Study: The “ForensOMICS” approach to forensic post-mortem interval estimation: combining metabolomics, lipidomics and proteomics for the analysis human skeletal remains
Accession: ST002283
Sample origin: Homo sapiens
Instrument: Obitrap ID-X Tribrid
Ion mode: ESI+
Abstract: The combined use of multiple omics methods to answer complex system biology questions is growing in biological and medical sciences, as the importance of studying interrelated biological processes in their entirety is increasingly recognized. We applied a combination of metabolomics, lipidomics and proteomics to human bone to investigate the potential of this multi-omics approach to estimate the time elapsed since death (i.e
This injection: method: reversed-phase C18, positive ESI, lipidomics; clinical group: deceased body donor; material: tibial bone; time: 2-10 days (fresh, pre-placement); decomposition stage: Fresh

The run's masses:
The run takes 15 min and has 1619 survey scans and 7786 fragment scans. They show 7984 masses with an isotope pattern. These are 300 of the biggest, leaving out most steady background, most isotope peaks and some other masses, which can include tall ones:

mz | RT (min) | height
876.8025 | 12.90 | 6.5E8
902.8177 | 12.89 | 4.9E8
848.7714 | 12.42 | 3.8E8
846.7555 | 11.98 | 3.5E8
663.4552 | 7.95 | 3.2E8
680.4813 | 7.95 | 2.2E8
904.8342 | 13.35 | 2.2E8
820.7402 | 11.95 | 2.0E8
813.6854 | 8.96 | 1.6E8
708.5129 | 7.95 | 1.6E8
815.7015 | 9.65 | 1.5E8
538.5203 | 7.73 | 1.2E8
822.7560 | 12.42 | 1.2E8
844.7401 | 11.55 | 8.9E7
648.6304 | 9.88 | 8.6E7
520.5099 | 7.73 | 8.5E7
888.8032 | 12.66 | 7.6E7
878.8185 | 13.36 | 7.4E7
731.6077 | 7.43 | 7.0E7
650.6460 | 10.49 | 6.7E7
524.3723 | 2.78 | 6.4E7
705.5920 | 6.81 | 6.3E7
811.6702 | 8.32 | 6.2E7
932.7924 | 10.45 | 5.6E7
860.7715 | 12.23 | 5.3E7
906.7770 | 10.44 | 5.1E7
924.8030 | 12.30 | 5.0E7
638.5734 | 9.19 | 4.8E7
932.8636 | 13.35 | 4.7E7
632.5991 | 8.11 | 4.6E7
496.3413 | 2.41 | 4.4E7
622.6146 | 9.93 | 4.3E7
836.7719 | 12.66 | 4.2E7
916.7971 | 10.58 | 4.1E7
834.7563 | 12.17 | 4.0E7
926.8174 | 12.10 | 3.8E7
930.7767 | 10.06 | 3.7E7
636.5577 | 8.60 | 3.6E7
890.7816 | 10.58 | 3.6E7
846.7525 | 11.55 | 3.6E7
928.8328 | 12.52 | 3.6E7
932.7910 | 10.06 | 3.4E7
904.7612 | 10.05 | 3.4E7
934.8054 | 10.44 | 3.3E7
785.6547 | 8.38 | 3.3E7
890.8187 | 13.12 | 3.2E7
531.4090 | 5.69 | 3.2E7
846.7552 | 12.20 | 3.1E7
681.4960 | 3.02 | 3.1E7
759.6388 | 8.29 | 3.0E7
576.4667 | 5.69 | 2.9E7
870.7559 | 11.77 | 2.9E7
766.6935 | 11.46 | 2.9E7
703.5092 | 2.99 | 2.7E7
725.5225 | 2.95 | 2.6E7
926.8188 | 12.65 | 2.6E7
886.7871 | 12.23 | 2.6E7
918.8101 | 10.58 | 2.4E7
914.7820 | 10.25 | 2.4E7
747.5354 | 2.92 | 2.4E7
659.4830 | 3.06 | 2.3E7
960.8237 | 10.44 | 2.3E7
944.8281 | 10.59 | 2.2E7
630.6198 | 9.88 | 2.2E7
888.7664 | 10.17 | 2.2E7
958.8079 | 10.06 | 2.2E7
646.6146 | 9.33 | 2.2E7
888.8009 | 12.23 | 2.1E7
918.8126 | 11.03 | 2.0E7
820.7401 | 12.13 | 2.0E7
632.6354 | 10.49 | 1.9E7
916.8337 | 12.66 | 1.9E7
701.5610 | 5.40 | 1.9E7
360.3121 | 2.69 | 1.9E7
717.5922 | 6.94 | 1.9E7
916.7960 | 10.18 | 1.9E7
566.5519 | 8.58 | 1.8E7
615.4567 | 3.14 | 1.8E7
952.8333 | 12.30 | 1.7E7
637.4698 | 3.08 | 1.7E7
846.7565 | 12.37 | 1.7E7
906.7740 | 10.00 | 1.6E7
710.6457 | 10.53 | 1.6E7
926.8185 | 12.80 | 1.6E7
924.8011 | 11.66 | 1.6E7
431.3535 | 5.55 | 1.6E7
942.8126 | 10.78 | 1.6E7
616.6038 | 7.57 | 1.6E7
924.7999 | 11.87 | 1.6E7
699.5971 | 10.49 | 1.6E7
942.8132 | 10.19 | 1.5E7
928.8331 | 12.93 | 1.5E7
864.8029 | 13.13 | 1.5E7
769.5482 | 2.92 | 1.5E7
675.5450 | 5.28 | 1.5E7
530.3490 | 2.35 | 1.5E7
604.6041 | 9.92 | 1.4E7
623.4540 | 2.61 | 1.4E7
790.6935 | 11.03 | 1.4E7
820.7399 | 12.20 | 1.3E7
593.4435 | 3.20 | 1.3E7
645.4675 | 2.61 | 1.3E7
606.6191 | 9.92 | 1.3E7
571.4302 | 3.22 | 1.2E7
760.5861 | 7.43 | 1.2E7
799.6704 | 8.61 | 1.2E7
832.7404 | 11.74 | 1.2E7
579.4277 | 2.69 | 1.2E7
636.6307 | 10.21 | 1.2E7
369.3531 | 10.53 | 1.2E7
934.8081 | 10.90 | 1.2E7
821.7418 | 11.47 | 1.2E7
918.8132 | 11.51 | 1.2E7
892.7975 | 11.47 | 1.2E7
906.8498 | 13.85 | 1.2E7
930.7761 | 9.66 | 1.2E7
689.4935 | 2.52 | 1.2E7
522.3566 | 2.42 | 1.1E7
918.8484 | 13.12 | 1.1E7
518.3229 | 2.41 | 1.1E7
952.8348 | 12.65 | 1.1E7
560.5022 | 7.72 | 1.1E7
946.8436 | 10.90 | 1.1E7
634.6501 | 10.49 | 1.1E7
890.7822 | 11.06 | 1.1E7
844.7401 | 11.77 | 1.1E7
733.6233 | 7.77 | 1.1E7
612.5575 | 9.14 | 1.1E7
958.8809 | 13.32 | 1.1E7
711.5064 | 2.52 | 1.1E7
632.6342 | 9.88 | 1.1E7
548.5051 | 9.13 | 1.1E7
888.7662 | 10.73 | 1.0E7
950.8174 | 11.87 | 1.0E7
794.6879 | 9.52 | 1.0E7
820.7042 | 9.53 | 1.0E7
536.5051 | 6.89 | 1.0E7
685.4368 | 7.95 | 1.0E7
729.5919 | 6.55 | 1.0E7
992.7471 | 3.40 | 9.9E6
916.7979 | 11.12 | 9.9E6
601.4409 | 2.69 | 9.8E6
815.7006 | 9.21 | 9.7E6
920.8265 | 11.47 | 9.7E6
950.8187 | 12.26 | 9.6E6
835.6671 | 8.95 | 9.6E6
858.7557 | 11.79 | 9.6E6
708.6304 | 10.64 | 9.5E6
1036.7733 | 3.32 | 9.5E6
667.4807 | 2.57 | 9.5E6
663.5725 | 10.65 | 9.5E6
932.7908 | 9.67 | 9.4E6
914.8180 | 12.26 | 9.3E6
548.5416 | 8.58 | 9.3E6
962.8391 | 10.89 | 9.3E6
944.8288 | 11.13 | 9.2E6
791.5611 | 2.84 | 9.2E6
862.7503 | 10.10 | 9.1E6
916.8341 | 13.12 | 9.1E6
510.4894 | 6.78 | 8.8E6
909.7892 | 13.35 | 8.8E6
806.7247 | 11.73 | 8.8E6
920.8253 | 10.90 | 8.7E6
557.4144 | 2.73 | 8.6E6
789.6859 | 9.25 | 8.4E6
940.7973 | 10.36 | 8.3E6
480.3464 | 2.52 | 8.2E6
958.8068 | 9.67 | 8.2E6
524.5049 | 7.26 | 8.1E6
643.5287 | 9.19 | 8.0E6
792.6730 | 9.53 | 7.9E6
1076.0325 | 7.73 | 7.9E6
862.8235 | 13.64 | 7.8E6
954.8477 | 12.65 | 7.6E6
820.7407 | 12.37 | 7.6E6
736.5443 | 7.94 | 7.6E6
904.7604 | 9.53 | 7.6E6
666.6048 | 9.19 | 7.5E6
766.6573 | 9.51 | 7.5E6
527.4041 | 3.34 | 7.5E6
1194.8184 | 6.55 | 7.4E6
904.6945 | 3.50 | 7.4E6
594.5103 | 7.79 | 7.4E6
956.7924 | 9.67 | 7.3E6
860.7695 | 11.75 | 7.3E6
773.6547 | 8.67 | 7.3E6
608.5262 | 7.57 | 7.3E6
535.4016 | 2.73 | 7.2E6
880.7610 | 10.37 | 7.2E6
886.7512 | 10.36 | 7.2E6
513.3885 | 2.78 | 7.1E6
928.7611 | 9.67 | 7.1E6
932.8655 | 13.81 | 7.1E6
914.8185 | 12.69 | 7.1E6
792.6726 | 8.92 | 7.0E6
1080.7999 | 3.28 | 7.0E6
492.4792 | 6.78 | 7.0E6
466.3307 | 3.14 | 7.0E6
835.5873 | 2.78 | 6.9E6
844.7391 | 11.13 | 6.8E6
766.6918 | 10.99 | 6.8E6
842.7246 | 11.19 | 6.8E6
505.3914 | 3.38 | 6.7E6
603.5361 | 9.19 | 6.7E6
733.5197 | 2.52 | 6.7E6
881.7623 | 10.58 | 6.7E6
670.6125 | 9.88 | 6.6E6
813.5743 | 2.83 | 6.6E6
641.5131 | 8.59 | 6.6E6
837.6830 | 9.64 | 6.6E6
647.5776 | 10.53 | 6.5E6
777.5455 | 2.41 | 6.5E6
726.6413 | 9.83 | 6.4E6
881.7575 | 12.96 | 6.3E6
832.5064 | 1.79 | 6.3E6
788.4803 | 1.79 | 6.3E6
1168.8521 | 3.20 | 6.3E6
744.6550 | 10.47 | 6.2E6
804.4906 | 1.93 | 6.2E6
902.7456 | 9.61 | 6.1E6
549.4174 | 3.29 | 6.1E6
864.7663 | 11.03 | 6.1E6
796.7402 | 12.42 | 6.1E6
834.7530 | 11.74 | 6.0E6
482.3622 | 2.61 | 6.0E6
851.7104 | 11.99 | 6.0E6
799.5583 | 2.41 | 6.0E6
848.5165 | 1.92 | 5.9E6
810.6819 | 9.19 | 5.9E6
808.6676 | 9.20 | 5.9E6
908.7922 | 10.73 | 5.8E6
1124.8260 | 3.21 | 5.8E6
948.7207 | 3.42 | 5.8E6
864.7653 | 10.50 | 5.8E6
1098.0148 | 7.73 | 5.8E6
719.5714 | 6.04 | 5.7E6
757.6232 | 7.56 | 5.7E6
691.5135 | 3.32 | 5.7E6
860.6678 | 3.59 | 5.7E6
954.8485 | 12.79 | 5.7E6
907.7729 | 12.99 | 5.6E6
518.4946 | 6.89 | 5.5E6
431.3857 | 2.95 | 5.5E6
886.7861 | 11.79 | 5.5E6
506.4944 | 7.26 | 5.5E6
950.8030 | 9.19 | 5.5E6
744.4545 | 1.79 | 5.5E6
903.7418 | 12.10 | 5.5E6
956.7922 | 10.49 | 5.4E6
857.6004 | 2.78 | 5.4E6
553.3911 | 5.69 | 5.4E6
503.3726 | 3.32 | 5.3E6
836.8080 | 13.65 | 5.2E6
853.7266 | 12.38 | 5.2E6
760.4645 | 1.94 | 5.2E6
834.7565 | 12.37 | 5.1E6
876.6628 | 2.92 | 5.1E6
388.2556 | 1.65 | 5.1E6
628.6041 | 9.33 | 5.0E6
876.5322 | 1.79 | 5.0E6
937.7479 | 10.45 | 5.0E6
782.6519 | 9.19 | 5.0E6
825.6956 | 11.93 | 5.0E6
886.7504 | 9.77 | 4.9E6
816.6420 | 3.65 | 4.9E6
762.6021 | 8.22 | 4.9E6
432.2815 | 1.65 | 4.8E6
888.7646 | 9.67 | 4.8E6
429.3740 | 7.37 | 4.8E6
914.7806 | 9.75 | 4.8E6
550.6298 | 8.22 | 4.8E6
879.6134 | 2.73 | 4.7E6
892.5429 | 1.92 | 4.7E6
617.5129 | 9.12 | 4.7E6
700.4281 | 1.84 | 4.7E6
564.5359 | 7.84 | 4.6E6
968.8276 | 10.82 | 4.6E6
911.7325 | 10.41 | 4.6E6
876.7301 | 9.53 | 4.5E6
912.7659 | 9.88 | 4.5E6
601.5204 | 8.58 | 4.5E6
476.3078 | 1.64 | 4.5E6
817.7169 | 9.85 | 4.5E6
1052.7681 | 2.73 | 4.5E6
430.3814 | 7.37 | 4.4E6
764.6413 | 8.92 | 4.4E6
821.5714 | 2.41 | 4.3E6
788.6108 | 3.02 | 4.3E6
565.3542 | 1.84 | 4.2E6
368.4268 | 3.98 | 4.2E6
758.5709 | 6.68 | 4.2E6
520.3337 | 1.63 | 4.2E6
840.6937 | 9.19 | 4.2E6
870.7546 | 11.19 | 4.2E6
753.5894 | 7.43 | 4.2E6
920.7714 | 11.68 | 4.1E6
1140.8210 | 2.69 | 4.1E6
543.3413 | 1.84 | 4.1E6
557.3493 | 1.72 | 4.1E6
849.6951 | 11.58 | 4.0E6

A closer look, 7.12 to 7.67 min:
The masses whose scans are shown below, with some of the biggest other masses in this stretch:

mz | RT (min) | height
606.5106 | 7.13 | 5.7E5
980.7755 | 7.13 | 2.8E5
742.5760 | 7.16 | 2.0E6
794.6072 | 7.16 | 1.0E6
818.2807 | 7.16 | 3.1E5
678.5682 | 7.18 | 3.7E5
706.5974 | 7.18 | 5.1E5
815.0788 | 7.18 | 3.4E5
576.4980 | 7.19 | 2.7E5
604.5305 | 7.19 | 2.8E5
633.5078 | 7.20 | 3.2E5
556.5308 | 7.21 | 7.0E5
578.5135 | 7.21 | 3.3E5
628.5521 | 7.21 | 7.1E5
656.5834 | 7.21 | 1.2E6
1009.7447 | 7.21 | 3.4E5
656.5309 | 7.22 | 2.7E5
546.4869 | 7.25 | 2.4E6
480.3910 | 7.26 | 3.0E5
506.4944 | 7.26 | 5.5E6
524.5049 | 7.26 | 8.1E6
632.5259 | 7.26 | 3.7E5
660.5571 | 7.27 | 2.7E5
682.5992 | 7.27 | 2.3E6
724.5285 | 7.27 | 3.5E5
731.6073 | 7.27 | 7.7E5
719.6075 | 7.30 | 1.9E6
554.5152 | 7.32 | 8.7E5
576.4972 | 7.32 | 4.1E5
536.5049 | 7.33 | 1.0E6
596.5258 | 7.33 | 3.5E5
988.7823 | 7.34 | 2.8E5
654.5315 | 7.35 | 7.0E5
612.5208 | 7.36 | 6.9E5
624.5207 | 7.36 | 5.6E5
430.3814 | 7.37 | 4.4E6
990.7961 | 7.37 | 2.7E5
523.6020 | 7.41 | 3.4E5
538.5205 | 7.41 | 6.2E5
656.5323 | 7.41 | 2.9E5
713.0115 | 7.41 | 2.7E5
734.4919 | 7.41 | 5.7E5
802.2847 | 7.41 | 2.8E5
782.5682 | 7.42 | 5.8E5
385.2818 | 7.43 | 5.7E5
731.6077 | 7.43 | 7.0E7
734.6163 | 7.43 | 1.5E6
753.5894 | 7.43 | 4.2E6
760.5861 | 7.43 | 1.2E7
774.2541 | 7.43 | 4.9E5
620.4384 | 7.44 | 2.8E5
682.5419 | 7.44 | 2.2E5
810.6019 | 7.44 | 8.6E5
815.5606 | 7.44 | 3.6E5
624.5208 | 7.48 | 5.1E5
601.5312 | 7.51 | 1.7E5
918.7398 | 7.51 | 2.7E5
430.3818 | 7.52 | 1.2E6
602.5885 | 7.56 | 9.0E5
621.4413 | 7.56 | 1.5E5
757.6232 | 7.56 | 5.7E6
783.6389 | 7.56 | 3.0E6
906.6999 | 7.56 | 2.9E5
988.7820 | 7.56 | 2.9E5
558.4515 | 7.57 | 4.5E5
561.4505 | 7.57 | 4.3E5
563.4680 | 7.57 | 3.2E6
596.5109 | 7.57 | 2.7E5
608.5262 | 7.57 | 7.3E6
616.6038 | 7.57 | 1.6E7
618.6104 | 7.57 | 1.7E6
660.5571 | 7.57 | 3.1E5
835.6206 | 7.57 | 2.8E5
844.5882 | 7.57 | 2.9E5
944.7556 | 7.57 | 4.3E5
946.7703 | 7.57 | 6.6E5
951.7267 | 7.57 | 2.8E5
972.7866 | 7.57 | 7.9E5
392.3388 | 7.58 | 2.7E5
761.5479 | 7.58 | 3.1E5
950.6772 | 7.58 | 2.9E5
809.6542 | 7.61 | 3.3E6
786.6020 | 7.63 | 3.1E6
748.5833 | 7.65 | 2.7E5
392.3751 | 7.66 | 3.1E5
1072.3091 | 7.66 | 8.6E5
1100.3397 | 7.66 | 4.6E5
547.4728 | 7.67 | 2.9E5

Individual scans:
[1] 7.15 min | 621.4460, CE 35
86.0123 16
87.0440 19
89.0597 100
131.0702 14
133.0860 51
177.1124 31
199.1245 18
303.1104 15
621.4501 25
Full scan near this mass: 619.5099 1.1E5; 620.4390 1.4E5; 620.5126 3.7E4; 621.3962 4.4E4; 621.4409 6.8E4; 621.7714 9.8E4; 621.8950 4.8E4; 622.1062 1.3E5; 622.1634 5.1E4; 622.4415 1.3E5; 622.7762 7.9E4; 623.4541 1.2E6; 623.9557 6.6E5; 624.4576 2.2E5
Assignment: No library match. No formula scored well. Fragments with one fitting formula: 131.0702 C6H11O3+, 89.0597 C4H9O2+, 87.0440 C4H7O2+. The spectrum may be mixed.

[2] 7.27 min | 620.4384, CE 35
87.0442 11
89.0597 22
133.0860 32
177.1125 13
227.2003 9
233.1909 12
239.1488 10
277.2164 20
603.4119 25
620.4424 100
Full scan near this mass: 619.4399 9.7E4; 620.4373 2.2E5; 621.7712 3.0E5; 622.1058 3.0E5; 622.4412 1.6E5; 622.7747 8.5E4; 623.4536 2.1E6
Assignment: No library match. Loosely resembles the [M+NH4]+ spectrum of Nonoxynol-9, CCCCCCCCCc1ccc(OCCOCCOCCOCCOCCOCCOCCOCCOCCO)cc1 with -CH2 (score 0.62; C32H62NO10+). No formula scored well. Neutral losses: NH3 to 603.4119. Fragments with one fitting formula: 89.0597 C4H9O2+, 87.0442 C4H7O2+.

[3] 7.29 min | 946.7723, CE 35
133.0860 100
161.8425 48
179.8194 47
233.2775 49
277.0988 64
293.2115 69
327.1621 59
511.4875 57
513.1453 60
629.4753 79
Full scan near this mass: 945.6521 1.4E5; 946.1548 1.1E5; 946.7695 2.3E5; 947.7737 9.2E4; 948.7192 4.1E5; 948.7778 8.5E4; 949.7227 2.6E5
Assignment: Ion formula probably C57H104NO9+. A better scan would help confirm this.

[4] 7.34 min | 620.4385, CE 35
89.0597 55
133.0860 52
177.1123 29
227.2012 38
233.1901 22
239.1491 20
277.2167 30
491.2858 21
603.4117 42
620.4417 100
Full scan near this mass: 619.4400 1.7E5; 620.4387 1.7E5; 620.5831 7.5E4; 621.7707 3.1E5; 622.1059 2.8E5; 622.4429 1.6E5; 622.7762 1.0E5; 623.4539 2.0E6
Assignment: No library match. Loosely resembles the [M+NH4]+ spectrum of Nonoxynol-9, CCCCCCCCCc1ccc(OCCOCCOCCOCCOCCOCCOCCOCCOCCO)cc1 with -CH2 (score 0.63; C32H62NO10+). No formula scored well. Neutral losses: NH3 to 603.4117. Fragments with one fitting formula: 89.0597 C4H9O2+.

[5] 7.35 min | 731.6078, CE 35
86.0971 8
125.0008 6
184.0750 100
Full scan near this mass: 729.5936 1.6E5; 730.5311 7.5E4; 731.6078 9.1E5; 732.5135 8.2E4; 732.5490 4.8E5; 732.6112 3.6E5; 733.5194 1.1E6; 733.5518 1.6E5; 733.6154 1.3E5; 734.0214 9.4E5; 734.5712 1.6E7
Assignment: The ion is C41H84N2O6P+.
Peaks:
184.0750 C12H10NO+
125.0008 C2H6O4P+
86.0971 C5H12N+

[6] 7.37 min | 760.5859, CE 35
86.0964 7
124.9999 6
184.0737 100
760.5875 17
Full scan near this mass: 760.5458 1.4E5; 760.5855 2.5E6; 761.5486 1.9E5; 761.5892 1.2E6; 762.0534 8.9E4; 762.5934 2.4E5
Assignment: C42H83NO8P+; most likely C42H82NO8P as [M+H]+. No structure assigned. Likely class: Glycerophospholipids.
Peaks:
760.5875 C42H83NO8P+ precursor
184.0737 C5H15NO4P+
124.9999 C2H6O4P+
86.0964 C5H12N+

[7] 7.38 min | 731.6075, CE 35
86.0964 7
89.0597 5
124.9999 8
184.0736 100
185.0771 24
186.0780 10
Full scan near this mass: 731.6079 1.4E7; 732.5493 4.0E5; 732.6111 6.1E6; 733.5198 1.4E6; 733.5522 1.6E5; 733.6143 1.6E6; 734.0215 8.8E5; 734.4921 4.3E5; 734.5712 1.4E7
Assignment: [M+H]+ of SM 36:1;O2, C41H83N2O6P (rule-based lipid annotation).
Peaks:
184.0736 C5H15NO4P+
124.9999 C2H6O4P+
86.0964 C5H12N+

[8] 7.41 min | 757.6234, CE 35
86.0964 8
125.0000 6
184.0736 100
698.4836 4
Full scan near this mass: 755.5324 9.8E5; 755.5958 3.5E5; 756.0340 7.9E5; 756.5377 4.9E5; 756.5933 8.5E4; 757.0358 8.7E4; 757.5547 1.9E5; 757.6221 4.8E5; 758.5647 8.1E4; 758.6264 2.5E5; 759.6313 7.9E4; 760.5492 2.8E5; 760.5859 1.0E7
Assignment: Lipid SM 38:2;O2 (C43H85N2O6P, [M+H]+); chains and positions are not fixed.
Peaks:
184.0736 C5H15NO4P+
125.0000 C2H6O4P+
86.0964 C5H12N+

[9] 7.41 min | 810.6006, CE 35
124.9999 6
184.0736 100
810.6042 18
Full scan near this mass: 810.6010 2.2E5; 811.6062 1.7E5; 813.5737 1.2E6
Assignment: phosphatidylcholine; PC 38:4; C46H84NO8P; [M+H]+. Only the total of carbons and double bonds is known.
Peaks:
810.6042 C46H85NO8P+ precursor
184.0736 C5H15NO4P+
124.9999 C2H6O4P+

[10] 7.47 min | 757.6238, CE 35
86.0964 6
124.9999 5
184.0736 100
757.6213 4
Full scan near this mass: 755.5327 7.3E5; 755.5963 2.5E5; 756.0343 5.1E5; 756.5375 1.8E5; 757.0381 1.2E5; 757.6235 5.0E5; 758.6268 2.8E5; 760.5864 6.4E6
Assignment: SM 38:2;O2, C43H85N2O6P, [M+H]+; sphingomyelin by its class-specific fragments. Only the total of carbons and double bonds is known.
Peaks:
757.6213 C43H86N2O6P+ precursor
184.0736 C5H15NO4P+
124.9999 C2H6O4P+
86.0964 C5H12N+

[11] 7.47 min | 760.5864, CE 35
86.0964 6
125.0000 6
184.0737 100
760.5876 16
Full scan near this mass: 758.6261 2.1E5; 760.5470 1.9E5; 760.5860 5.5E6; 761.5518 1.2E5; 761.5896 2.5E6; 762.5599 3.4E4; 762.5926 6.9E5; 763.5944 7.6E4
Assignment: C42H83NO8P+; most likely C42H82NO8P as [M+H]+. No structure assigned. Likely class: Glycerophospholipids.
Peaks:
760.5876 C42H83NO8P+ precursor
184.0737 C5H15NO4P+
125.0000 C2H6O4P+
86.0964 C5H12N+

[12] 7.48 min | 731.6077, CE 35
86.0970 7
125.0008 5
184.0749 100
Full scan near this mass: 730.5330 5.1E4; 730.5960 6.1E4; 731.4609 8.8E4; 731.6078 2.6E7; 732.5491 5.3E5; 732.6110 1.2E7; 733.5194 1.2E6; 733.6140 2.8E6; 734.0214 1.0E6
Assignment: The ion is C41H84N2O6P+.
Peaks:
184.0749 C12H10NO+
125.0008 C2H6O4P+
86.0970 C5H12N+

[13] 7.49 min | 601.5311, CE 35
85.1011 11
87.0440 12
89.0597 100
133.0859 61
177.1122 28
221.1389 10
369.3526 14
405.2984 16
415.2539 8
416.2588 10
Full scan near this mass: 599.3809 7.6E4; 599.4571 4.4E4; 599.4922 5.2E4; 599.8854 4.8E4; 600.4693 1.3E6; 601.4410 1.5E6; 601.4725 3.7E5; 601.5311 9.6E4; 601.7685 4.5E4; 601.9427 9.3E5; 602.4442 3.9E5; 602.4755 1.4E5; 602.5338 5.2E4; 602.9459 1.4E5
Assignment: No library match. No formula scored well. Fragments with one fitting formula: 89.0597 C4H9O2+, 87.0440 C4H7O2+, 85.1011 C6H13+. The spectrum may be mixed.

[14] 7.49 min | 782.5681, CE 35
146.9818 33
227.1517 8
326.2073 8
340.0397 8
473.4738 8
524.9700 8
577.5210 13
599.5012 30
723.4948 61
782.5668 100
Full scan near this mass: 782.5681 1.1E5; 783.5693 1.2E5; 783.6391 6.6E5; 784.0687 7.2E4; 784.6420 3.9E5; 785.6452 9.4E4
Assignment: Elutes with scan 6, and together they fit one molecule, C42H82NO8P, as [M+H]+ there and [M+Na]+ here. Level 3: C42H82NO8P | [M+Na]+ | PC 34:1 or isomer. Only the total of carbons and double bonds is known. Compound class: phosphatidylcholine.
Peaks:
782.5668 C42H82NNaO8P+ precursor
723.4948 C39H73NaO8P+ loss of C3H9N
577.5210 C37H69O4+
146.9818 C2H5NaO4P+

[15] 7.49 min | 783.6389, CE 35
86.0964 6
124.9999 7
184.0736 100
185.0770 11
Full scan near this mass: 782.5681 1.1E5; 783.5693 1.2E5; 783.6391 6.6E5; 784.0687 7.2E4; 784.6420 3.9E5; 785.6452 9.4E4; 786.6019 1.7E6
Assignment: [M+H]+ of SM 40:3;O2, C45H87N2O6P (rule-based lipid annotation). Sum composition; the individual chains are not resolved.
Peaks:
184.0736 C5H15NO4P+
124.9999 C2H6O4P+
86.0964 C5H12N+

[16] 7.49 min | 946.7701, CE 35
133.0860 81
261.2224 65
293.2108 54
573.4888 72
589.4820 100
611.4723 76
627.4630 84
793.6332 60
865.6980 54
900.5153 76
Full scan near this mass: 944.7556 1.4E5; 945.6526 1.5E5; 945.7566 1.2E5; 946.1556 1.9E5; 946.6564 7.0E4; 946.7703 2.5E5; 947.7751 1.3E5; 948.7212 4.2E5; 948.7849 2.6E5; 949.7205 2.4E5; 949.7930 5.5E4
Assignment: Ion formula probably C57H104NO9+. A better scan would help confirm this. The spectrum may be mixed.

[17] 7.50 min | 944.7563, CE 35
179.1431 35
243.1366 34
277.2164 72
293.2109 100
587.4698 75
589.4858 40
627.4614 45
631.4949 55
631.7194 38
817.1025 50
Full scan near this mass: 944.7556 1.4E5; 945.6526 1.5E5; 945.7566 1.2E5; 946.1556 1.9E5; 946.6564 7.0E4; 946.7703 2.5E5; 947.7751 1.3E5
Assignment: Ion formula probably C57H102NO9+. A better scan would help confirm this.

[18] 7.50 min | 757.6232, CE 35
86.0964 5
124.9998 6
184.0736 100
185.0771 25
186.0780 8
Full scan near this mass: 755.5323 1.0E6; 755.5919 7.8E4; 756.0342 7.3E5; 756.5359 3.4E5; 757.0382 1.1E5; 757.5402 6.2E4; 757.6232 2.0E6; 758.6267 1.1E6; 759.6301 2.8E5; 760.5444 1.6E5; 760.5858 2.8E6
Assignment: Fragments are those of a sphingomyelin. Mass fits SM 38:2;O2, C43H85N2O6P, as [M+H]+.
Peaks:
184.0736 C5H15NO4P+
124.9998 C2H6O4P+
86.0964 C5H12N+

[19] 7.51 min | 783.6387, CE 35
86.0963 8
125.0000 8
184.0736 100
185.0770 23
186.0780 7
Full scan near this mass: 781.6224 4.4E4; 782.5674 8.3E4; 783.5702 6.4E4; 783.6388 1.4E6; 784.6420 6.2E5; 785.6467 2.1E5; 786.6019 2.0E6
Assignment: Level 3: SM 40:3;O2 | C45H87N2O6P | [M+H]+. Only the total of carbons and double bonds is known.
Peaks:
184.0736 C5H15NO4P+
125.0000 C2H6O4P+
86.0963 C5H12N+

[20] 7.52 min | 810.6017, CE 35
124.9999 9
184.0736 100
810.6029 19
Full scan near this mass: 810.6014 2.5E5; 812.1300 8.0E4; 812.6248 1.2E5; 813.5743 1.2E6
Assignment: Fragments are those of a phosphatidylcholine. Mass fits PC 38:4, C46H84NO8P, as [M+H]+.
Peaks:
810.6029 C46H85NO8P+ precursor
184.0736 C5H15NO4P+
124.9999 C2H6O4P+

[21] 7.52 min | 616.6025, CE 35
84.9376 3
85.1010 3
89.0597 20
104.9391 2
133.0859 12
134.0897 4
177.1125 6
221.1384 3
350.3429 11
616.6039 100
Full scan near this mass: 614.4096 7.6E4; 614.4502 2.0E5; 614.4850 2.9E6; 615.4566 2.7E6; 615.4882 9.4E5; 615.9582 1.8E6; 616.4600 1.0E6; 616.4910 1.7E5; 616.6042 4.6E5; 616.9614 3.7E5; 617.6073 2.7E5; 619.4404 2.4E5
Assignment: The ion is C41H78NO2+. A better scan would help confirm this. The spectrum may be mixed.
Peaks:
616.6039 C41H78NO2+ precursor
350.3429 C23H44NO+
85.1010 C6H13+

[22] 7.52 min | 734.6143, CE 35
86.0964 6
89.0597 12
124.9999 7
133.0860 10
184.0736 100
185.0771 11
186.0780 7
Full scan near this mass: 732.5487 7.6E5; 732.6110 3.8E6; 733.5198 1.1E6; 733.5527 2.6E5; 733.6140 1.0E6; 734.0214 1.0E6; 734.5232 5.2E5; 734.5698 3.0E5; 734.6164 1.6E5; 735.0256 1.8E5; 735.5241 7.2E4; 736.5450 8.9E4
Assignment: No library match. No formula scored well. Fragments with one fitting formula: 89.0597 C4H9O2+, 86.0964 C5H12N+. The spectrum may be mixed.

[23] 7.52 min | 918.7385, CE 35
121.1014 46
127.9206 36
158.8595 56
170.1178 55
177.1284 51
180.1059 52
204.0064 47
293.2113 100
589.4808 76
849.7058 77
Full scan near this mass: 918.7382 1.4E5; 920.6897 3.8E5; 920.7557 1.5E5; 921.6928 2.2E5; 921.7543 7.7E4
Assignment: Ion formula probably C55H100NO9+. A better scan would help confirm this.
Peaks:
849.7058 C51H95NO8+•
589.4808 C37H65O5+
293.2113 C18H29O3+
177.1284 C12H17O+
170.1178 C9H16NO2+
121.1014 C9H13+

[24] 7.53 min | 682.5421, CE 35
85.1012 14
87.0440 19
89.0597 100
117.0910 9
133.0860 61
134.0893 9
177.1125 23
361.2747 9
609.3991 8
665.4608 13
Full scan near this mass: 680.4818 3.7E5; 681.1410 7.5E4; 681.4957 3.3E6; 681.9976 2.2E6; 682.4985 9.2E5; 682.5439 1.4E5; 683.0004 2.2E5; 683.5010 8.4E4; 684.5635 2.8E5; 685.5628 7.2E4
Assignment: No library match. No formula scored well. Fragments with one fitting formula: 117.0910 C6H13O2+, 89.0597 C4H9O2+, 87.0440 C4H7O2+, 85.1012 C6H13+. The spectrum may be mixed.

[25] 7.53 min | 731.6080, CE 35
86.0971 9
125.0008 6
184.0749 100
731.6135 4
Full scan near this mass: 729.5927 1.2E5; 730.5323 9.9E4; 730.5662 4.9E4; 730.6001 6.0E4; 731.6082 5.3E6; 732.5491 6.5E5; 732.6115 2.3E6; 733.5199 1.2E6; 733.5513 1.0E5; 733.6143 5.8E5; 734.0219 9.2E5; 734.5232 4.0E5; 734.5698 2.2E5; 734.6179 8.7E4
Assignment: The ion is C41H84N2O6P+.
Peaks:
731.6135 C41H84N2O6P+ precursor
184.0749 C12H10NO+
125.0008 C2H6O4P+
86.0971 C5H12N+

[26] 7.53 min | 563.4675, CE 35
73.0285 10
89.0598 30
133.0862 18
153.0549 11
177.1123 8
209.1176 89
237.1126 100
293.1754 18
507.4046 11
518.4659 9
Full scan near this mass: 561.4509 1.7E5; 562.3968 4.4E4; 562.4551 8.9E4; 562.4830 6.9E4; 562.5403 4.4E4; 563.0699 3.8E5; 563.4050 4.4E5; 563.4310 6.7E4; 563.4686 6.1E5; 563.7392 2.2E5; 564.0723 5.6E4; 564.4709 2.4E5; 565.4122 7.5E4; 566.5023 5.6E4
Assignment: C35H63O5+; most likely C35H62O5 as [M+H]+. No structure assigned.
Peaks:
507.4046 C31H55O5+ loss of C4H8
293.1754 C17H25O4+
237.1126 C13H17O4+
209.1176 C12H17O3+
153.0549 C8H9O3+
73.0285 C3H5O2+

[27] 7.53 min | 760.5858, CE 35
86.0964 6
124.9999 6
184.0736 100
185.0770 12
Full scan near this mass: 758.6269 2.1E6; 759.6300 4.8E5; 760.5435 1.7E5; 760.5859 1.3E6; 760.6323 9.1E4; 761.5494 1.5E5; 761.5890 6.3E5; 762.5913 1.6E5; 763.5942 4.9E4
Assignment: Appears at about the same time as scan 14, and the two masses fit one molecule, C42H82NO8P, as [M+Na]+ there and [M+H]+ here. phosphatidylcholine; PC 34:1; C42H82NO8P; [M+H]+. Sum composition; the individual chains are not resolved.
Peaks:
184.0736 C5H15NO4P+
124.9999 C2H6O4P+
86.0964 C5H12N+

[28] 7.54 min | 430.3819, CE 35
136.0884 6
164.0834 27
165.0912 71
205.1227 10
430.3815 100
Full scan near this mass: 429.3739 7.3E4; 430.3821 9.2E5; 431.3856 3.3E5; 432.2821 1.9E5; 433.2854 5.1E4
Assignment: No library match. Tentative formulas, best first: C25H53NO2P+ 0.26. Fragments with one fitting formula: 165.0912 C10H13O2+.

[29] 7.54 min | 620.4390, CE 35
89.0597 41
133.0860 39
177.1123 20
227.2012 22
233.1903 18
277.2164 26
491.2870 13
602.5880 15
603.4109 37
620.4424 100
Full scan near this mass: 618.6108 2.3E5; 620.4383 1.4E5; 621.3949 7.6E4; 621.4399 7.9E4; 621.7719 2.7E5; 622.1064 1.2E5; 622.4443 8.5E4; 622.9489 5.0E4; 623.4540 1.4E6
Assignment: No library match. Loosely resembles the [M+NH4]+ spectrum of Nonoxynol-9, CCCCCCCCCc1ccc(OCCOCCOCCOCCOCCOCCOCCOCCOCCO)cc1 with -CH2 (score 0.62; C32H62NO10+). No formula scored well. Neutral losses: NH3 to 603.4109. Fragments with one fitting formula: 89.0597 C4H9O2+.

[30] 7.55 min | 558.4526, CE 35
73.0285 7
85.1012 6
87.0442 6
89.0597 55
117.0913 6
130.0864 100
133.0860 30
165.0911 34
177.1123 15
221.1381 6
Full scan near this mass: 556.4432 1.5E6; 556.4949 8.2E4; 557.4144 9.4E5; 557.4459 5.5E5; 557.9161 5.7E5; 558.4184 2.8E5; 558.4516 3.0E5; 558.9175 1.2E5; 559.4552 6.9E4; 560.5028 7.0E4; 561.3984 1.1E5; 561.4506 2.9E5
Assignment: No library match. No formula scored well. Fragments with one fitting formula: 130.0864 C6H12NO2+, 117.0913 C6H13O2+, 89.0597 C4H9O2+, 87.0442 C4H7O2+, 85.1012 C6H13+, 73.0285 C3H5O2+. The spectrum may be mixed.

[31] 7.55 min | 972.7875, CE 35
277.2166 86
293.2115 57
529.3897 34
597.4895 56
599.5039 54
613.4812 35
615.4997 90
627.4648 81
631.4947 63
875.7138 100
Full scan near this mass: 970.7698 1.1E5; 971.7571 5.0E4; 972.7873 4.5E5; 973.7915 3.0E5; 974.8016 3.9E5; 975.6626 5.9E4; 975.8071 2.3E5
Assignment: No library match. No formula scored well.

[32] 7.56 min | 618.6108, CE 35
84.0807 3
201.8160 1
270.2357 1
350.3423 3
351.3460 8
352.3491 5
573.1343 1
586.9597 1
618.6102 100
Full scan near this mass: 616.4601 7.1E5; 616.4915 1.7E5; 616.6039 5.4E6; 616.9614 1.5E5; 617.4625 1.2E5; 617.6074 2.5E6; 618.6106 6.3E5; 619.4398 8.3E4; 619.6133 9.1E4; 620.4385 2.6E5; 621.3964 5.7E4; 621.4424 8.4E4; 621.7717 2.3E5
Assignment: Ion formula probably C41H78NO2+. The selected precursor is its M+2 isotope peak.

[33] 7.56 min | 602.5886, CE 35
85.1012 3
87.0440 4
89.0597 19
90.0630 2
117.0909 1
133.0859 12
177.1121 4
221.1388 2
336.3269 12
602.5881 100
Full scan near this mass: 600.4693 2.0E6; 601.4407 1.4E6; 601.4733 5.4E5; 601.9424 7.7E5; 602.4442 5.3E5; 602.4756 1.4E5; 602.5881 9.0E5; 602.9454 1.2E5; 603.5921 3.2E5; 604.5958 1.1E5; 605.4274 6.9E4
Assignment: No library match. No formula scored well. Fragments with one fitting formula: 117.0909 C6H13O2+, 89.0597 C4H9O2+, 87.0440 C4H7O2+, 85.1012 C6H13+. The spectrum may be mixed.

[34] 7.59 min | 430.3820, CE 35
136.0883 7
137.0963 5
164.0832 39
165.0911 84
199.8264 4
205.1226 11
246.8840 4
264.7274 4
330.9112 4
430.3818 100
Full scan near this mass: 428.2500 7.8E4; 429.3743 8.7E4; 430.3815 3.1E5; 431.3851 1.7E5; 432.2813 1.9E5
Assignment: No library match. Tentative formulas, best first: C25H53NO2P+ 0.20. Fragments with one fitting formula: 137.0963 C9H13O+.

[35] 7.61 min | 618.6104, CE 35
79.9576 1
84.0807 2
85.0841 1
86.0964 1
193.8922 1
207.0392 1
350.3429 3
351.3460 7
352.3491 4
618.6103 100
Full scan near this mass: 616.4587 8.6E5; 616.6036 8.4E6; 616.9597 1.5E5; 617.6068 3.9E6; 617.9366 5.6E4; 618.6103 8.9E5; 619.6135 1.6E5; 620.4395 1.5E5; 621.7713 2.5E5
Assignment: Ion formula probably C41H78NO2+. The selected precursor is its M+2 isotope peak.

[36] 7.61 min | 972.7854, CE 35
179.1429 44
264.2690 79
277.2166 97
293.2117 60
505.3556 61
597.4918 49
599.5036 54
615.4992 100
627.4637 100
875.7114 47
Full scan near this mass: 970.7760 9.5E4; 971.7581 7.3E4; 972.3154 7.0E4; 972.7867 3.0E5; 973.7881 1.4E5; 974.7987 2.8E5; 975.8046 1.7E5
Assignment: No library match. No formula scored well.

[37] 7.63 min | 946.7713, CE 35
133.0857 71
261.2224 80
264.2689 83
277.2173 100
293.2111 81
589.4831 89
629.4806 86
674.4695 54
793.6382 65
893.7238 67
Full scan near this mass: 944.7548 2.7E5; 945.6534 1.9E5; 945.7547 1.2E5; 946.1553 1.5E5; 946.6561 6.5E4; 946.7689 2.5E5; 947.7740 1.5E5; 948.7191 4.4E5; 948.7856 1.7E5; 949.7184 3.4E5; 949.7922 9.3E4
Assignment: Ion formula probably C57H104NO9+. A better scan would help confirm this.
Peaks:
893.7238 C57H97O7+ loss of 2 H2O + NH3
589.4831 C37H65O5+
293.2111 C18H29O3+
277.2173 C18H29O2+
264.2689 C18H34N+
261.2224 C18H29O+

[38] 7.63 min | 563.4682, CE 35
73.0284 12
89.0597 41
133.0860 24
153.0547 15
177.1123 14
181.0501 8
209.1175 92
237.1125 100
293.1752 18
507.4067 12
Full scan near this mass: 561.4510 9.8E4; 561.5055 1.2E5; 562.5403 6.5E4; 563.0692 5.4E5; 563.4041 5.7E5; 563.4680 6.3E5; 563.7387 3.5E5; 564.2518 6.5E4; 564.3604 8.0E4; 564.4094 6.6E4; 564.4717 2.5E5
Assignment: C35H63O5+; most likely C35H62O5 as [M+H]+. No structure assigned. A better scan would help confirm this. The spectrum may be mixed.
Peaks:
293.1752 C17H25O4+
237.1125 C13H17O4+
209.1175 C12H17O3+
181.0501 C9H9O4+
153.0547 C8H9O3+
73.0284 C3H5O2+

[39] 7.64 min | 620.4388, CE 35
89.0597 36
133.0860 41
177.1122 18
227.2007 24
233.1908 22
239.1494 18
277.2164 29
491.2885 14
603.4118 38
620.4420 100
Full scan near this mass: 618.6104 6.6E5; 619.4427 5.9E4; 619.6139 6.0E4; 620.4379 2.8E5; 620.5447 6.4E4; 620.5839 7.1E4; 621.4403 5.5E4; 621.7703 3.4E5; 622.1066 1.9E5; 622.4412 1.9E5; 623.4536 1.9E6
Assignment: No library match. No formula scored well. Neutral losses: NH3 to 603.4118. Fragments with one fitting formula: 89.0597 C4H9O2+.

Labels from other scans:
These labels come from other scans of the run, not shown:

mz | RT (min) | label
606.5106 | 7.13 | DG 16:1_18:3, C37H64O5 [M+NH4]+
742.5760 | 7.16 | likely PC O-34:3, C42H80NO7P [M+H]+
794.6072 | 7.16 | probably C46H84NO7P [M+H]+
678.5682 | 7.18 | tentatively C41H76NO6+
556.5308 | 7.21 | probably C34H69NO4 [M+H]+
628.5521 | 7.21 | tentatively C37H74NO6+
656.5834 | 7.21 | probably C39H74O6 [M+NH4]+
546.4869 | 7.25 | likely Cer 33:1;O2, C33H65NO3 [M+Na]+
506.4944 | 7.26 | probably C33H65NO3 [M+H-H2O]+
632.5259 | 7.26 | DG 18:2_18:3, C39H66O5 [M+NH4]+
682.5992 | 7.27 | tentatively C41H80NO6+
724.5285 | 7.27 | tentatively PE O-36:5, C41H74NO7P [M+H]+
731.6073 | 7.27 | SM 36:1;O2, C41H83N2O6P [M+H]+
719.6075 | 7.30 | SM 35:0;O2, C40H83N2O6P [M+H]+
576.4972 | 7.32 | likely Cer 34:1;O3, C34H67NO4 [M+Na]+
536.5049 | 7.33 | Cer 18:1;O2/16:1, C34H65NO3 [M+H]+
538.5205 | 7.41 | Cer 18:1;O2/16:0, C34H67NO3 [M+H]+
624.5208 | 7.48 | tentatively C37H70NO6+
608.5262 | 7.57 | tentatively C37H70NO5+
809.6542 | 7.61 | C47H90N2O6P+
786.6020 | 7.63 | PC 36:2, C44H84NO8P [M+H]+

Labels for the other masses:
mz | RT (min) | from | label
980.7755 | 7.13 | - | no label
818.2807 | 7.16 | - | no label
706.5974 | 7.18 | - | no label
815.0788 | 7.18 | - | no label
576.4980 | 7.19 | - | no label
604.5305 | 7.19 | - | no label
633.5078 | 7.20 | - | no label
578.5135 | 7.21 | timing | probably [M+Na]+ of the molecule that gives 556.5308 (C34H69NO4)
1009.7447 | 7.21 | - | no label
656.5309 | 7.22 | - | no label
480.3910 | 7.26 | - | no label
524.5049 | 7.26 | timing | probably [M+H]+ of the molecule that gives 546.4869 (likely Cer 33:1;O2)
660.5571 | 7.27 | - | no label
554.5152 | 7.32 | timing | probably [M+H]+ of the molecule that gives 576.4972 (likely Cer 34:1;O3)
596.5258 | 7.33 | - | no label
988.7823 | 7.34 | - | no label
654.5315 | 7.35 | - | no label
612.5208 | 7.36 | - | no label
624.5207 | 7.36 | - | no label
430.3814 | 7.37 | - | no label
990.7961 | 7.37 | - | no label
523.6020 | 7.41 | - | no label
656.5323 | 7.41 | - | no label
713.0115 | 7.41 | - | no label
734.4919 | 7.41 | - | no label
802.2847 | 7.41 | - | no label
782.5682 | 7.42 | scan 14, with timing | probably [M+Na]+ of the molecule that gives 760.5861 (PC 34:1)
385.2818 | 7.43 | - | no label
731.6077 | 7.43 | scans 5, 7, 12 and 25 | SM 36:1;O2, C41H83N2O6P [M+H]+
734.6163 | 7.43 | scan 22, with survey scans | probably an isotope peak of 731.6077
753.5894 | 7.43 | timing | probably [M+Na]+ of the molecule that gives 731.6077 (SM 36:1;O2)
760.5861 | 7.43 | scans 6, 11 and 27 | PC 34:1, C42H82NO8P [M+H]+
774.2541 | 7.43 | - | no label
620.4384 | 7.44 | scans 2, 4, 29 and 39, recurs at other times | no label (perhaps background, or a peak's tail)
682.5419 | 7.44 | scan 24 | no label
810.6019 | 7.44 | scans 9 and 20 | PC 38:4, C46H84NO8P [M+H]+
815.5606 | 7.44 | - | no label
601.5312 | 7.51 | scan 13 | no label
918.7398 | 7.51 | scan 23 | tentatively C55H100NO9+
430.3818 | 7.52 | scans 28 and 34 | no label
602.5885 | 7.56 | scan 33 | no label
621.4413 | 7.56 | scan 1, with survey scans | probably an isotope peak of 619.4404
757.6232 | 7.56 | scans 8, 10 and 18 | SM 38:2;O2, C43H85N2O6P [M+H]+
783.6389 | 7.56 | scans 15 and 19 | SM 40:3;O2, C45H87N2O6P [M+H]+
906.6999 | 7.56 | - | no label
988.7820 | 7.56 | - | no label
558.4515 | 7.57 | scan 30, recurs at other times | no label (perhaps background, or a peak's tail)
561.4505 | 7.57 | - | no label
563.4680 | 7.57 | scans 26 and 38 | probably C35H62O5 [M+H]+
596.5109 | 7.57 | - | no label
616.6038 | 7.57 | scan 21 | probably C41H78NO2+ (the spectrum may be mixed)
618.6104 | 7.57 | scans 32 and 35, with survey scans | probably an isotope peak of 616.6038
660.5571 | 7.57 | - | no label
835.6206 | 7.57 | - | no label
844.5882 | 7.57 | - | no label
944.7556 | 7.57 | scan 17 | tentatively C57H102NO9+
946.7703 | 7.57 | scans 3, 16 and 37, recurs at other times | tentatively C57H104NO9+ (perhaps background, or a peak's tail)
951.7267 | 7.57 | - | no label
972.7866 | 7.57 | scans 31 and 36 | no label
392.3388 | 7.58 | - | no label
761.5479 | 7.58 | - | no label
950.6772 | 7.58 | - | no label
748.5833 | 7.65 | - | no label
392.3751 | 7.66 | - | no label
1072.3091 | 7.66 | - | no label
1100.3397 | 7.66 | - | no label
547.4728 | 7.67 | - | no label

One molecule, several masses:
- At 7.21 min, 2 masses probably come from one molecule, C34H69NO4: 556.5308 [M+H]+ and 578.5135 [M+Na]+.
- At 7.25 min, 2 masses probably come from one molecule, likely Cer 33:1;O2 (C33H65NO3): 546.4869 [M+Na]+ and 524.5049 [M+H]+.
- At 7.32 min, 2 masses probably come from one molecule, likely Cer 34:1;O3 (C34H67NO4): 576.4972 [M+Na]+ and 554.5152 [M+H]+.
- At 7.43 min, 2 masses probably come from one molecule, SM 36:1;O2 (C41H83N2O6P): 731.6077 [M+H]+ and 753.5894 [M+Na]+.
- At 7.43 min, 2 masses probably come from one molecule, PC 34:1 (C42H82NO8P): 760.5861 [M+H]+ and 782.5682 [M+Na]+.